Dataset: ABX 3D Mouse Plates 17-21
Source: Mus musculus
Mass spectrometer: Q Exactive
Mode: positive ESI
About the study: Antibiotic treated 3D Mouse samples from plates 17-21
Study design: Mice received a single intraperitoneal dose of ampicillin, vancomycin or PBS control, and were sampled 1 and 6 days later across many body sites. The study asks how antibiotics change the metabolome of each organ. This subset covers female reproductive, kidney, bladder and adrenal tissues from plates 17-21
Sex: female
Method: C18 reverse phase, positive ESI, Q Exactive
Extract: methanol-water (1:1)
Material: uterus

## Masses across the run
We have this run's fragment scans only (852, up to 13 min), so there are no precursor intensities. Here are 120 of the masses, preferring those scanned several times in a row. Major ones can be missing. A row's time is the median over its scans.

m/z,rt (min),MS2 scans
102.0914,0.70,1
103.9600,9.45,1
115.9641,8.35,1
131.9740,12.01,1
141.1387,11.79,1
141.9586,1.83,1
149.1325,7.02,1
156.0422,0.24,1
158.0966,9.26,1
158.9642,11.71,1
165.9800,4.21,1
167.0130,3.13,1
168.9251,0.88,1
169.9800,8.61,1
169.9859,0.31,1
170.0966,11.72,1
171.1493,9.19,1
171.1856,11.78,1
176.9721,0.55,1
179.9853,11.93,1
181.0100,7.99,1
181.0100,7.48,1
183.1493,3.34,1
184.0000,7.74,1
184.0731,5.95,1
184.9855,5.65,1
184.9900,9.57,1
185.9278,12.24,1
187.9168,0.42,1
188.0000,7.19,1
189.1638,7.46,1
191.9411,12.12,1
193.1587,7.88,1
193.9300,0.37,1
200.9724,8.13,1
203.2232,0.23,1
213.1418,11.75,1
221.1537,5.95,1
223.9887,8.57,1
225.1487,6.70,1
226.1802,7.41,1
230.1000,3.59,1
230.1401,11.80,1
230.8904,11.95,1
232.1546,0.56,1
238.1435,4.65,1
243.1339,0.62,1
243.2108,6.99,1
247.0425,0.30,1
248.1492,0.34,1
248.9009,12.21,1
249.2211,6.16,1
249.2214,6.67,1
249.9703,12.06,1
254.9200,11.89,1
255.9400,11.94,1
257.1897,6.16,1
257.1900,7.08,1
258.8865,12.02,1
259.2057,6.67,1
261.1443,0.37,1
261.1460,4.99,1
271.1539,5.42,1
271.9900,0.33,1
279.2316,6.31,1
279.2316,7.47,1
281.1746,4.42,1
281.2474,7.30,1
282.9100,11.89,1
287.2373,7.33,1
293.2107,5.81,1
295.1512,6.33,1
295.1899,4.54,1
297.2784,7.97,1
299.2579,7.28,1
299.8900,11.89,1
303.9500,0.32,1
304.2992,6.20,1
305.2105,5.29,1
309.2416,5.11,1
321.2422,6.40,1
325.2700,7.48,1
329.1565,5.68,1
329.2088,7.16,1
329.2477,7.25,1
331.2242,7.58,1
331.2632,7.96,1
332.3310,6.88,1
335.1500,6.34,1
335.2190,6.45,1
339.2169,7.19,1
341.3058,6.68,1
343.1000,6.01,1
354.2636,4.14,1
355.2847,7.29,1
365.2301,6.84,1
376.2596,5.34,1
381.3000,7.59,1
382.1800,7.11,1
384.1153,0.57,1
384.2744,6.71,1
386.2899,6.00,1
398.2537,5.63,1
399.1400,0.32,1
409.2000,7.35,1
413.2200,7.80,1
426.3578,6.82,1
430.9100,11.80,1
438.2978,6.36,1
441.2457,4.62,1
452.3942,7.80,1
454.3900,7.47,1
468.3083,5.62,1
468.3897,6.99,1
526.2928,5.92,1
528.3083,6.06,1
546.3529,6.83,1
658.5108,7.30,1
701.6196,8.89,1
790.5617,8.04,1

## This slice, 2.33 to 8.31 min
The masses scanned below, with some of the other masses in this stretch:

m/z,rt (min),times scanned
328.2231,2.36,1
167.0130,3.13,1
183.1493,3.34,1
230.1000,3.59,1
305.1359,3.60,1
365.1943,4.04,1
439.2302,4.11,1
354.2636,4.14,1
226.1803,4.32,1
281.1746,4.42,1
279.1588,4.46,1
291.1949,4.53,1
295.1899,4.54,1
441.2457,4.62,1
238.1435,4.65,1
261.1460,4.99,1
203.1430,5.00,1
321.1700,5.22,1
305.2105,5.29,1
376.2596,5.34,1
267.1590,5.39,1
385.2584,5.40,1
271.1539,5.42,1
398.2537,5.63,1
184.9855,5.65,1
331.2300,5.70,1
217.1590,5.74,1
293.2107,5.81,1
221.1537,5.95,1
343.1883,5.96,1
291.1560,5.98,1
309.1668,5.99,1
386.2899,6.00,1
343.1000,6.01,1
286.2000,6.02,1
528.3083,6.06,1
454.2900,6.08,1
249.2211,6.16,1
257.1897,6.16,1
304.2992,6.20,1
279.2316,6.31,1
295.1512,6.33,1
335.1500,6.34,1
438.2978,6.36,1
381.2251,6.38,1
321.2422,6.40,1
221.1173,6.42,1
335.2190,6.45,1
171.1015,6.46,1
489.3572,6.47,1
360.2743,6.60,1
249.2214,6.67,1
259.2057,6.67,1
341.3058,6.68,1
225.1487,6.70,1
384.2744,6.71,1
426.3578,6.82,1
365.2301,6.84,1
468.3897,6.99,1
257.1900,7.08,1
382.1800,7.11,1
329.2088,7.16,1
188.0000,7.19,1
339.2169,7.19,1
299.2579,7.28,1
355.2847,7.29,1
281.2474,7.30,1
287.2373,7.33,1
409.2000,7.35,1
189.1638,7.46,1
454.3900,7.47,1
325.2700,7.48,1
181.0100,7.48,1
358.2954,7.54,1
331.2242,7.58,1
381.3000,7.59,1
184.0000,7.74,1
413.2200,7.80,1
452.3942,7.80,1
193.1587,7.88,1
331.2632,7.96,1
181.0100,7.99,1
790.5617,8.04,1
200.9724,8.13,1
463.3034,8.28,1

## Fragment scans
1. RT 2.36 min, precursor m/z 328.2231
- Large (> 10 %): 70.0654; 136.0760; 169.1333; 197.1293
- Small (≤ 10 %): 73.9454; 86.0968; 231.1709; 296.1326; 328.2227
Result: Ion C16H30N3O4+, likely [M+H]+ of C16H29N3O4; structure open. Confidence 0.97.
Chance of each structure for C16H29N3O4 [M+H]+:
  Pro-Val-Ile, CCC(C)C(NC(=O)C(NC(=O)C1CCCN1)C(C)C)C(=O)O, p=0.08
  Diprotin B, CC(C)CC(NC(=O)C1CCCN1C(=O)C(N)C(C)C)C(=O)O, p=0.05
  other, p=0.87
Peaks:
  m/z 70.0654 C4H8N+
  m/z 86.0968 C5H12N+
  m/z 136.0760 C8H10NO+
  m/z 169.1333 C9H17N2O+
  m/z 197.1293 C10H17N2O2+
  m/z 231.1709 C11H23N2O3+
  m/z 328.2227 C16H30N3O4+ (precursor)

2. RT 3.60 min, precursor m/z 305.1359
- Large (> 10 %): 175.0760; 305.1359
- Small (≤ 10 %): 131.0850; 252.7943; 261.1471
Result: The ion is C15H22NaO5+. Confidence 0.98.
Peaks:
  m/z 131.0850 C10H11+
  m/z 175.0760 C11H11O2+
  m/z 261.1471 C14H22NaO3+
  m/z 305.1359 C15H22NaO5+ (precursor)

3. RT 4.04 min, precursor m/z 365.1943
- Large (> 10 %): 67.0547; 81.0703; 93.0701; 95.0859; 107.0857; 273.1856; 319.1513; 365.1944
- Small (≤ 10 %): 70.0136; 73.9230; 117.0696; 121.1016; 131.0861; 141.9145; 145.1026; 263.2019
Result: Ion formula probably C18H30NaO6+. Confidence 0.63.
Peaks:
  m/z 67.0547 C5H7+
  m/z 81.0703 C6H9+
  m/z 93.0701 C7H9+
  m/z 95.0859 C7H11+
  m/z 107.0857 C8H11+
  m/z 117.0696 C9H9+
  m/z 121.1016 C9H13+
  m/z 131.0861 C10H11+
  m/z 273.1856 C18H25O2+
  m/z 319.1513 C16H24NaO5+
  m/z 365.1944 C18H30NaO6+ (precursor)

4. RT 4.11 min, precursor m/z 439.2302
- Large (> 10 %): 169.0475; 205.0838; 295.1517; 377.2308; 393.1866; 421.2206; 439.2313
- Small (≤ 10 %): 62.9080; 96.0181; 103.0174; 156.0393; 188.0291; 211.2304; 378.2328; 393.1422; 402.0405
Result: Ion C21H36NaO8+, likely [M+Na]+ of C21H36O8; structure open. Confidence 0.95.
Peaks:
  m/z 169.0475 C6H10NaO4+
  m/z 205.0838 C10H14NaO3+
  m/z 295.1517 C14H24NaO5+
  m/z 377.2308 C20H34NaO5+
  m/z 421.2206 C21H34NaO7+
  m/z 439.2313 C21H36NaO8+ (precursor)

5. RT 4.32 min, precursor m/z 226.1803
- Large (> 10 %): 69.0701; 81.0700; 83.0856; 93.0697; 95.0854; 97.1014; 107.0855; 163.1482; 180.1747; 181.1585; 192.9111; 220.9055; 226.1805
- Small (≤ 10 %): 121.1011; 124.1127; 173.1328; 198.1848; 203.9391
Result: The ion is C13H24NO2+. Confidence 1.00.
Peaks:
  m/z 69.0701 C5H9+
  m/z 81.0700 C6H9+
  m/z 83.0856 C6H11+
  m/z 93.0697 C7H9+
  m/z 95.0854 C7H11+
  m/z 97.1014 C7H13+
  m/z 107.0855 C8H11+
  m/z 121.1011 C9H13+
  m/z 124.1127 C8H14N+
  m/z 163.1482 C12H19+
  m/z 173.1328 C13H17+
  m/z 180.1747 C12H22N+
  m/z 181.1585 C12H21O+
  m/z 198.1848 C12H24NO+
  m/z 226.1805 C13H24NO2+ (precursor)

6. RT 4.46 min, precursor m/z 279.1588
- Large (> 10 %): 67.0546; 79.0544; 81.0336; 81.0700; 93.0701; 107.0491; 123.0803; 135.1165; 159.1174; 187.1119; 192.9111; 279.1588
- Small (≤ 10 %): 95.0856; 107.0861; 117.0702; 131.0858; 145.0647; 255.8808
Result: The ion is C16H23O4+. Confidence 0.98.
Peaks:
  m/z 67.0546 C5H7+
  m/z 79.0544 C6H7+
  m/z 81.0336 C5H5O+
  m/z 81.0700 C6H9+
  m/z 93.0701 C7H9+
  m/z 95.0856 C7H11+
  m/z 107.0491 C7H7O+
  m/z 107.0861 C8H11+
  m/z 117.0702 C9H9+
  m/z 123.0803 C8H11O+
  m/z 131.0858 C10H11+
  m/z 135.1165 C10H15+
  m/z 145.0647 C10H9O+
  m/z 159.1174 C12H15+
  m/z 187.1119 C13H15O+
  m/z 279.1588 C16H23O4+ (precursor)

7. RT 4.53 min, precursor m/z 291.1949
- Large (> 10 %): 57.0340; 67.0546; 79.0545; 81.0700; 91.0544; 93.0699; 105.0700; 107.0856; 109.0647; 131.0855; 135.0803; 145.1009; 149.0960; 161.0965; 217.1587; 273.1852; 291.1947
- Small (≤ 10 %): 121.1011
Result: The ion is C18H27O3+. Confidence 1.00.
Peaks:
  m/z 57.0340 C3H5O+
  m/z 67.0546 C5H7+
  m/z 79.0545 C6H7+
  m/z 81.0700 C6H9+
  m/z 91.0544 C7H7+
  m/z 93.0699 C7H9+
  m/z 105.0700 C8H9+
  m/z 107.0856 C8H11+
  m/z 109.0647 C7H9O+
  m/z 121.1011 C9H13+
  m/z 131.0855 C10H11+
  m/z 135.0803 C9H11O+
  m/z 145.1009 C11H13+
  m/z 149.0960 C10H13O+
  m/z 161.0965 C11H13O+
  m/z 217.1587 C15H21O+
  m/z 273.1852 C18H25O2+
  m/z 291.1947 C18H27O3+ (precursor)

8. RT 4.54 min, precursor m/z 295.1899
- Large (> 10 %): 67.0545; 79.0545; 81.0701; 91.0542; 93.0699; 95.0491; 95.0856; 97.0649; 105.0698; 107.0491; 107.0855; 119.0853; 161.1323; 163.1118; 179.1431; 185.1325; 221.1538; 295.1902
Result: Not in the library, but it fragments like Deoxyartemisinin (CC1CCC2C(C)C(=O)OC3OC4(C)CCC1C32O4) offset by +28.0313 = +C2H4. Formula C17H26O4, [M+H]+. Treat the relationship as a lead only.
Peaks:
  m/z 67.0545 C5H7+
  m/z 79.0545 C6H7+
  m/z 81.0701 C6H9+
  m/z 91.0542 C7H7+
  m/z 93.0699 C7H9+
  m/z 95.0491 C6H7O+
  m/z 95.0856 C7H11+
  m/z 97.0649 C6H9O+
  m/z 105.0698 C8H9+
  m/z 107.0491 C7H7O+
  m/z 107.0855 C8H11+
  m/z 119.0853 C9H11+
  m/z 161.1323 C12H17+
  m/z 163.1118 C11H15O+
  m/z 179.1431 C12H19O+
  m/z 185.1325 C14H17+
  m/z 295.1902 C17H27O4+ (precursor)

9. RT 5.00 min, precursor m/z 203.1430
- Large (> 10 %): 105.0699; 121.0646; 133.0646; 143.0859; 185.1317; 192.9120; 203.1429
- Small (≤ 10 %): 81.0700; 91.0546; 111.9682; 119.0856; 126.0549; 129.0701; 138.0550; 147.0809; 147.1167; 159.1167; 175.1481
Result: The ion is C14H19O+. Confidence 1.00.
Peaks:
  m/z 81.0700 C6H9+
  m/z 91.0546 C7H7+
  m/z 105.0699 C8H9+
  m/z 119.0856 C9H11+
  m/z 121.0646 C8H9O+
  m/z 129.0701 C10H9+
  m/z 133.0646 C9H9O+
  m/z 143.0859 C11H11+
  m/z 147.0809 C10H11O+
  m/z 147.1167 C11H15+
  m/z 159.1167 C12H15+
  m/z 175.1481 C13H19+
  m/z 185.1317 C14H17+
  m/z 203.1429 C14H19O+ (precursor)

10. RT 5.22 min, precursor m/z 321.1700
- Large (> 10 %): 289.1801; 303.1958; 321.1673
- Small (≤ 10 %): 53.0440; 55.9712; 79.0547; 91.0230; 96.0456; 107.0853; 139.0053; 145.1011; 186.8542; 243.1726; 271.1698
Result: Ranked ion formulas (unconfirmed): C18H25O5+ 0.72. If right, neutral C18H24O5, [M+H]+. If C18H25O5+: peaks explained: 145.1011 C11H13+, 107.0853 C8H11+, 79.0547 C6H7+. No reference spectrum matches.

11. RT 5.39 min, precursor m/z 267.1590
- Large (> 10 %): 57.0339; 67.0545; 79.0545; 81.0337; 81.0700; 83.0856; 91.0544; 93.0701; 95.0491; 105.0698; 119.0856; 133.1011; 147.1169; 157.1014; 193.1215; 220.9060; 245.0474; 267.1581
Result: The ion is C15H23O4+. Confidence 0.90.
Chance of each structure for C15H24O5 [M+H-H2O]+:
  O=C(CCCCCCCc1ccco1)OCC(O)CO (in silico), p=0.13
  CCC=CCC1C(=O)CCC1CC(=O)OCC(O)CO, p=0.06
  other, p=0.81
Peaks:
  m/z 57.0339 C3H5O+
  m/z 67.0545 C5H7+
  m/z 79.0545 C6H7+
  m/z 81.0337 C5H5O+
  m/z 81.0700 C6H9+
  m/z 83.0856 C6H11+
  m/z 91.0544 C7H7+
  m/z 93.0701 C7H9+
  m/z 95.0491 C6H7O+
  m/z 105.0698 C8H9+
  m/z 119.0856 C9H11+
  m/z 133.1011 C10H13+
  m/z 147.1169 C11H15+
  m/z 157.1014 C12H13+
  m/z 193.1215 C12H17O2+
  m/z 267.1581 C15H23O4+ (precursor)

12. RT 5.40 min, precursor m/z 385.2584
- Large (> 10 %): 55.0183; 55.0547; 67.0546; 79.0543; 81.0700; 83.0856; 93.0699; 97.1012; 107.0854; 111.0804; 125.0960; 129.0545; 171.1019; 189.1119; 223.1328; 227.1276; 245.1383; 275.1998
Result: Ion formula probably C21H37O6+. Confidence 0.89.
Peaks:
  m/z 55.0183 C3H3O+
  m/z 55.0547 C4H7+
  m/z 67.0546 C5H7+
  m/z 79.0543 C6H7+
  m/z 81.0700 C6H9+
  m/z 83.0856 C6H11+
  m/z 93.0699 C7H9+
  m/z 97.1012 C7H13+
  m/z 107.0854 C8H11+
  m/z 111.0804 C7H11O+
  m/z 125.0960 C8H13O+
  m/z 129.0545 C6H9O3+
  m/z 171.1019 C9H15O3+
  m/z 189.1119 C9H17O4+
  m/z 223.1328 C13H19O3+
  m/z 227.1276 C12H19O4+
  m/z 245.1383 C12H21O5+
  m/z 275.1998 C18H27O2+

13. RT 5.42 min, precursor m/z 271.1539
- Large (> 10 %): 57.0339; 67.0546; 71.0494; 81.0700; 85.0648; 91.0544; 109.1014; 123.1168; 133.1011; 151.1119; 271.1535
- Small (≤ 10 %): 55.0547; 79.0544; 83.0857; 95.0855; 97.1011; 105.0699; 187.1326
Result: Ion formula probably C14H23O5+. Confidence 0.74.
Peaks:
  m/z 55.0547 C4H7+
  m/z 57.0339 C3H5O+
  m/z 67.0546 C5H7+
  m/z 71.0494 C4H7O+
  m/z 79.0544 C6H7+
  m/z 81.0700 C6H9+
  m/z 83.0857 C6H11+
  m/z 85.0648 C5H9O+
  m/z 91.0544 C7H7+
  m/z 95.0855 C7H11+
  m/z 97.1011 C7H13+
  m/z 105.0699 C8H9+
  m/z 109.1014 C8H13+
  m/z 123.1168 C9H15+
  m/z 133.1011 C10H13+
  m/z 151.1119 C10H15O+
  m/z 187.1326 C10H19O3+
  m/z 271.1535 C14H23O5+ (precursor)

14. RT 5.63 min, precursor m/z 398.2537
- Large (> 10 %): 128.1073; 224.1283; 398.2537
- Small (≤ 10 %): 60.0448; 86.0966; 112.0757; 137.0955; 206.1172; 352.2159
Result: Level 4: C21H36NO6+.
Peaks:
  m/z 60.0448 C2H6NO+
  m/z 86.0966 C5H12N+
  m/z 112.0757 C6H10NO+
  m/z 128.1073 C7H14NO+
  m/z 137.0955 C9H13O+
  m/z 206.1172 C12H16NO2+
  m/z 224.1283 C12H18NO3+
  m/z 398.2537 C21H36NO6+ (precursor)

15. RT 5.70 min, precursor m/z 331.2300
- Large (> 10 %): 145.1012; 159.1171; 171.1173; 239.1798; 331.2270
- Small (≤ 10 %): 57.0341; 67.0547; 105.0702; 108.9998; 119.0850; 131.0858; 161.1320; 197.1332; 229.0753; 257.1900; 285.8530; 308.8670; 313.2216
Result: By mass alone: 131.0858 C10H11+, 119.0850 C9H11+, 105.0702 C8H9+, 67.0547 C5H7+, 57.0341 C3H5O+. Ranked ion formulas (unconfirmed): C18H35O3S+ 0.48. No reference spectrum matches.

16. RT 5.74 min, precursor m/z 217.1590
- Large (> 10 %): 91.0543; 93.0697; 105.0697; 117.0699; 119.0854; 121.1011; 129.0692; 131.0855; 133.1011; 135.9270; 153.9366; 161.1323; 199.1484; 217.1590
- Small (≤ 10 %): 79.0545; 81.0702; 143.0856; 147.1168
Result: The ion is C15H21O+. Confidence 1.00.
Peaks:
  m/z 79.0545 C6H7+
  m/z 81.0702 C6H9+
  m/z 91.0543 C7H7+
  m/z 93.0697 C7H9+
  m/z 105.0697 C8H9+
  m/z 117.0699 C9H9+
  m/z 119.0854 C9H11+
  m/z 121.1011 C9H13+
  m/z 129.0692 C10H9+
  m/z 131.0855 C10H11+
  m/z 133.1011 C10H13+
  m/z 143.0856 C11H11+
  m/z 147.1168 C11H15+
  m/z 161.1323 C12H17+
  m/z 199.1484 C15H19+
  m/z 217.1590 C15H21O+ (precursor)

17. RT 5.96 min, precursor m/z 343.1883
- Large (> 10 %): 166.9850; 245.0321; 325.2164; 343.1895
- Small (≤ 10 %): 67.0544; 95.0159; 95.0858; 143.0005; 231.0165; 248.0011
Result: The ion is C19H28NaO4+. This ion alone may not settle the call.

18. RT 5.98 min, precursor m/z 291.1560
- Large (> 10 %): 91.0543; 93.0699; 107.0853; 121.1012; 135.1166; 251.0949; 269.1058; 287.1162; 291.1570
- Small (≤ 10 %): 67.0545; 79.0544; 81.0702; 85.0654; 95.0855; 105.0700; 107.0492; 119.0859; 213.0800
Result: The ion is C15H24NaO4+. This ion alone may not settle the call.

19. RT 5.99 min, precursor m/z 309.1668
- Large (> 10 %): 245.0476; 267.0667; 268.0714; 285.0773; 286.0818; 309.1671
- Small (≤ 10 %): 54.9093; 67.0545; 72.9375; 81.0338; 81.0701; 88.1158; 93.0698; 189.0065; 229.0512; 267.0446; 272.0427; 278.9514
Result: By mass alone: 93.0698 C7H9+, 81.0701 C6H9+, 81.0338 C5H5O+, 67.0545 C5H7+. No formula scored well. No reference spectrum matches.

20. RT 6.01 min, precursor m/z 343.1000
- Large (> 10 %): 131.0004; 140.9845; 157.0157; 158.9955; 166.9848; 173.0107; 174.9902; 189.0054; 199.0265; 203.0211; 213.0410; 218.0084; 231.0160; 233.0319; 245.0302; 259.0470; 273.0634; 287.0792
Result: Reads as metal adduct ion. Confidence 0.53.

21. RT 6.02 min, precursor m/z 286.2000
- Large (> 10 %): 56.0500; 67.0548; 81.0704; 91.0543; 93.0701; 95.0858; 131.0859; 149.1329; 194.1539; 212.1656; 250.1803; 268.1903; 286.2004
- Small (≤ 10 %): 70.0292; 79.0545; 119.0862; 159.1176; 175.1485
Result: The ion is C15H28NO4+. Confidence 0.99.
Peaks:
  m/z 56.0500 C3H6N+
  m/z 67.0548 C5H7+
  m/z 70.0292 C3H4NO+
  m/z 79.0545 C6H7+
  m/z 81.0704 C6H9+
  m/z 91.0543 C7H7+
  m/z 93.0701 C7H9+
  m/z 95.0858 C7H11+
  m/z 119.0862 C9H11+
  m/z 131.0859 C10H11+
  m/z 149.1329 C11H17+
  m/z 159.1176 C12H15+
  m/z 175.1485 C13H19+
  m/z 194.1539 C12H20NO+
  m/z 250.1803 C15H24NO2+
  m/z 268.1903 C15H26NO3+
  m/z 286.2004 C15H28NO4+ (precursor)

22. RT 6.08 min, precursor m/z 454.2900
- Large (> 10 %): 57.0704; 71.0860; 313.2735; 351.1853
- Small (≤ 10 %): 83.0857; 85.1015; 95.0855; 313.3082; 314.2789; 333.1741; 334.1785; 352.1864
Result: By mass alone: 95.0855 C7H11+, 85.1015 C6H13+, 71.0860 C5H11+, 57.0704 C4H9+. No formula scored well. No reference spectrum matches.

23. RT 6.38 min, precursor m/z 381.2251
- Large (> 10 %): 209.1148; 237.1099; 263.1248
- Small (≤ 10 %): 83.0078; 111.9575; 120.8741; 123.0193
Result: By mass alone: 123.0193 C5H3N2O2+. Ranked ion formulas (unconfirmed): C19H34NaO6+ 0.12. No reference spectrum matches.

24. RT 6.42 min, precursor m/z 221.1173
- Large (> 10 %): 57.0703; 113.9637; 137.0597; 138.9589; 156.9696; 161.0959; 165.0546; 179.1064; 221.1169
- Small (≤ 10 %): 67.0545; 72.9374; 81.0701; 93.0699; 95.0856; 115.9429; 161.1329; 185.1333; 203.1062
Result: The ion is C13H17O3+. Confidence 0.99.
Chance of each structure for C13H16O3 [M+H]+:
  1-(5-Acetyl-2-hydroxyphenyl)-3-methylbutan-1-one, CC(=O)c1ccc(O)c(C(=O)CC(C)C)c1, p=0.12
  other, p=0.88
Peaks:
  m/z 57.0703 C4H9+
  m/z 67.0545 C5H7+
  m/z 81.0701 C6H9+
  m/z 93.0699 C7H9+
  m/z 95.0856 C7H11+
  m/z 137.0597 C8H9O2+
  m/z 161.0959 C11H13O+
  m/z 165.0546 C9H9O3+
  m/z 179.1064 C11H15O2+
  m/z 203.1062 C13H15O2+
  m/z 221.1169 C13H17O3+ (precursor)

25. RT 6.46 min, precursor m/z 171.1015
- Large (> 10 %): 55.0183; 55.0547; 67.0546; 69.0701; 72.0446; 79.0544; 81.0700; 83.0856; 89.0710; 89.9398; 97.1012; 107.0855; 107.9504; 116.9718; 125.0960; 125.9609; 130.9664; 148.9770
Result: The ion is C9H15O3+. Confidence 1.00. Class: Lactones.
Peaks:
  m/z 55.0183 C3H3O+
  m/z 55.0547 C4H7+
  m/z 67.0546 C5H7+
  m/z 69.0701 C5H9+
  m/z 79.0544 C6H7+
  m/z 81.0700 C6H9+
  m/z 83.0856 C6H11+
  m/z 97.1012 C7H13+
  m/z 107.0855 C8H11+
  m/z 125.0960 C8H13O+

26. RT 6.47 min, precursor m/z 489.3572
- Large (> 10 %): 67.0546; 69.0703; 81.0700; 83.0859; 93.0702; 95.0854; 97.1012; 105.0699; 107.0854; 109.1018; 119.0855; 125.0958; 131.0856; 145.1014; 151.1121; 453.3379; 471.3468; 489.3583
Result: The ion is C30H49O5+. Confidence 0.99.
Peaks:
  m/z 67.0546 C5H7+
  m/z 69.0703 C5H9+
  m/z 81.0700 C6H9+
  m/z 83.0859 C6H11+
  m/z 93.0702 C7H9+
  m/z 95.0854 C7H11+
  m/z 97.1012 C7H13+
  m/z 105.0699 C8H9+
  m/z 107.0854 C8H11+
  m/z 109.1018 C8H13+
  m/z 119.0855 C9H11+
  m/z 125.0958 C8H13O+
  m/z 131.0856 C10H11+
  m/z 145.1014 C11H13+
  m/z 151.1121 C10H15O+
  m/z 453.3379 C30H45O3+
  m/z 471.3468 C30H47O4+
  m/z 489.3583 C30H49O5+ (precursor)

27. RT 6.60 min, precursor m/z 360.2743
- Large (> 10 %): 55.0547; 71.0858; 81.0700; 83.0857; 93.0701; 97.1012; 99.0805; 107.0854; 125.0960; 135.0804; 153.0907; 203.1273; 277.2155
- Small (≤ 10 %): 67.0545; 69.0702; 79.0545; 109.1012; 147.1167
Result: Ion formula probably C19H38NO5+. Confidence 0.89.
Peaks:
  m/z 55.0547 C4H7+
  m/z 67.0545 C5H7+
  m/z 69.0702 C5H9+
  m/z 71.0858 C5H11+
  m/z 79.0545 C6H7+
  m/z 81.0700 C6H9+
  m/z 83.0857 C6H11+
  m/z 93.0701 C7H9+
  m/z 97.1012 C7H13+
  m/z 99.0805 C6H11O+
  m/z 107.0854 C8H11+
  m/z 109.1012 C8H13+
  m/z 125.0960 C8H13O+
  m/z 135.0804 C9H11O+
  m/z 147.1167 C11H15+
  m/z 153.0907 C9H13O2+
  m/z 203.1273 C10H19O4+
  m/z 277.2155 C18H29O2+

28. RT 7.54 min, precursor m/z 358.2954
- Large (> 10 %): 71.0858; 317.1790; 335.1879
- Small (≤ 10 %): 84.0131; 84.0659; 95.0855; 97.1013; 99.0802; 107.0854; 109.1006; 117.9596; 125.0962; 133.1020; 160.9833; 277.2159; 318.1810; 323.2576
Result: By mass alone: 125.0962 C8H13O+, 109.1006 C8H13+, 107.0854 C8H11+, 99.0802 C6H11O+, 97.1013 C7H13+, 95.0855 C7H11+, 71.0858 C5H11+. No formula scored well. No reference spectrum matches.

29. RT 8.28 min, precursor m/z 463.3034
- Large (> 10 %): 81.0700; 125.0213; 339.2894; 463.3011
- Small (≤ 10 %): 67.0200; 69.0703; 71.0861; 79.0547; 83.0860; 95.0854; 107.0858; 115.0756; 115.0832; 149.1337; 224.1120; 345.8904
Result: By mass alone: 115.0756 C6H11O2+, 107.0858 C8H11+, 95.0854 C7H11+, 83.0860 C6H11+, 81.0700 C6H9+, 79.0547 C6H7+, 71.0861 C5H11+, 69.0703 C5H9+. Ranked ion formulas (unconfirmed): C25H44NaO6+ 0.16. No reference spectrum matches.

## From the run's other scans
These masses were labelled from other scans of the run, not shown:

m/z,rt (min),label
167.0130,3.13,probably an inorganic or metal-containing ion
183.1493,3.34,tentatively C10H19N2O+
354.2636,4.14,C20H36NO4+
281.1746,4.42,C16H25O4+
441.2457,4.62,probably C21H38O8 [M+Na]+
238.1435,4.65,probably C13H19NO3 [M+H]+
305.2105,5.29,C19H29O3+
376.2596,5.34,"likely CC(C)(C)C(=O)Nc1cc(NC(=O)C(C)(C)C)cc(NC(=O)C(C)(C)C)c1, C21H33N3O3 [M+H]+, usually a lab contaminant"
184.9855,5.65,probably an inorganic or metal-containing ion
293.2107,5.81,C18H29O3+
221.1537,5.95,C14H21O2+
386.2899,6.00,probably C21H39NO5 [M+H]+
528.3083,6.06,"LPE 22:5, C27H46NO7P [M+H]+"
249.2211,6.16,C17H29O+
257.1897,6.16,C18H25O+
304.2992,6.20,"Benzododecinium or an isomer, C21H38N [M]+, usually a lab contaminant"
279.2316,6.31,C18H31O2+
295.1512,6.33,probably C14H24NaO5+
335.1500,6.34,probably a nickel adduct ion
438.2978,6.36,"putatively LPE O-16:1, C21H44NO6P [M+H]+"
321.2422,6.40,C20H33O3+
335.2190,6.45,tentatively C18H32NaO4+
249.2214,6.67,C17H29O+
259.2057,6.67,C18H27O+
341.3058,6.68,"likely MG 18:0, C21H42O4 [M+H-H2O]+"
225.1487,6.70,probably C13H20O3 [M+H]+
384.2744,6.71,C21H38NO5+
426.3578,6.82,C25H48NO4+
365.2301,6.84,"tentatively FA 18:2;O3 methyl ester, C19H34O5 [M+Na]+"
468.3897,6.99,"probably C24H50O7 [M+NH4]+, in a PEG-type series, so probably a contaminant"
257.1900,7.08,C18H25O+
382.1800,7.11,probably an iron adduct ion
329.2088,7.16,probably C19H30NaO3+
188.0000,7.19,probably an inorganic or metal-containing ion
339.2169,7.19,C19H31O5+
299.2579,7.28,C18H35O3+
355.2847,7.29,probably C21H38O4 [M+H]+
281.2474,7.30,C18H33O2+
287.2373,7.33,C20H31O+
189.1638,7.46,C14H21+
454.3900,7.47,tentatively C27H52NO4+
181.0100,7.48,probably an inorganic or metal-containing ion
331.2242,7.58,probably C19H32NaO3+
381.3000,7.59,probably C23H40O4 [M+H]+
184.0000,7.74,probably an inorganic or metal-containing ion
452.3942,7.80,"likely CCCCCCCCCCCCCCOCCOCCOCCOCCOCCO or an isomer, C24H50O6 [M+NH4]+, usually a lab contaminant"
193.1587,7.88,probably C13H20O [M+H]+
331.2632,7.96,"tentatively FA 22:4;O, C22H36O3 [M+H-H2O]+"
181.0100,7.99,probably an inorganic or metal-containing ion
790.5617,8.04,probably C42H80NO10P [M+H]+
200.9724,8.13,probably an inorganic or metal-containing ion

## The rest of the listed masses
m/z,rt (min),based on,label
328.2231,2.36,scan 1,probably C16H29N3O4 [M+H]+
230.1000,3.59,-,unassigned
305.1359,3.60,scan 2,C15H22NaO5+
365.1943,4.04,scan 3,tentatively C18H30NaO6+
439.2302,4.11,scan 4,probably C21H36O8 [M+Na]+
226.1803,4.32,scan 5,C13H24NO2+
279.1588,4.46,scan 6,C16H23O4+
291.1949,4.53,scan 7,C18H27O3+
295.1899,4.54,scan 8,probably C17H26O4 [M+H]+
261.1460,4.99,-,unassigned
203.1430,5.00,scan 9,C14H19O+
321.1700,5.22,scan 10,unassigned
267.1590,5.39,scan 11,C15H23O4+
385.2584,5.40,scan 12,tentatively C21H37O6+
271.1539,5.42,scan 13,tentatively C14H23O5+
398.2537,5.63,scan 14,C21H36NO6+
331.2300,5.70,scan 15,unassigned
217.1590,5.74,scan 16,C15H21O+
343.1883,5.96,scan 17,probably C19H28NaO4+
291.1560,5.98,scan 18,probably C15H24NaO4+
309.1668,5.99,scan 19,unassigned
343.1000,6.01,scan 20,probably a metal adduct ion
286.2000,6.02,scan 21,C15H28NO4+
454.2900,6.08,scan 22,unassigned
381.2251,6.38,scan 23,unassigned
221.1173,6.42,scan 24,C13H17O3+
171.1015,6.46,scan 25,C9H15O3+
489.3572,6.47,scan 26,C30H49O5+
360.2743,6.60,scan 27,tentatively C19H38NO5+
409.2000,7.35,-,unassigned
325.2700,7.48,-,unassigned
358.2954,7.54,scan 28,unassigned
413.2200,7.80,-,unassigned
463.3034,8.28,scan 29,unassigned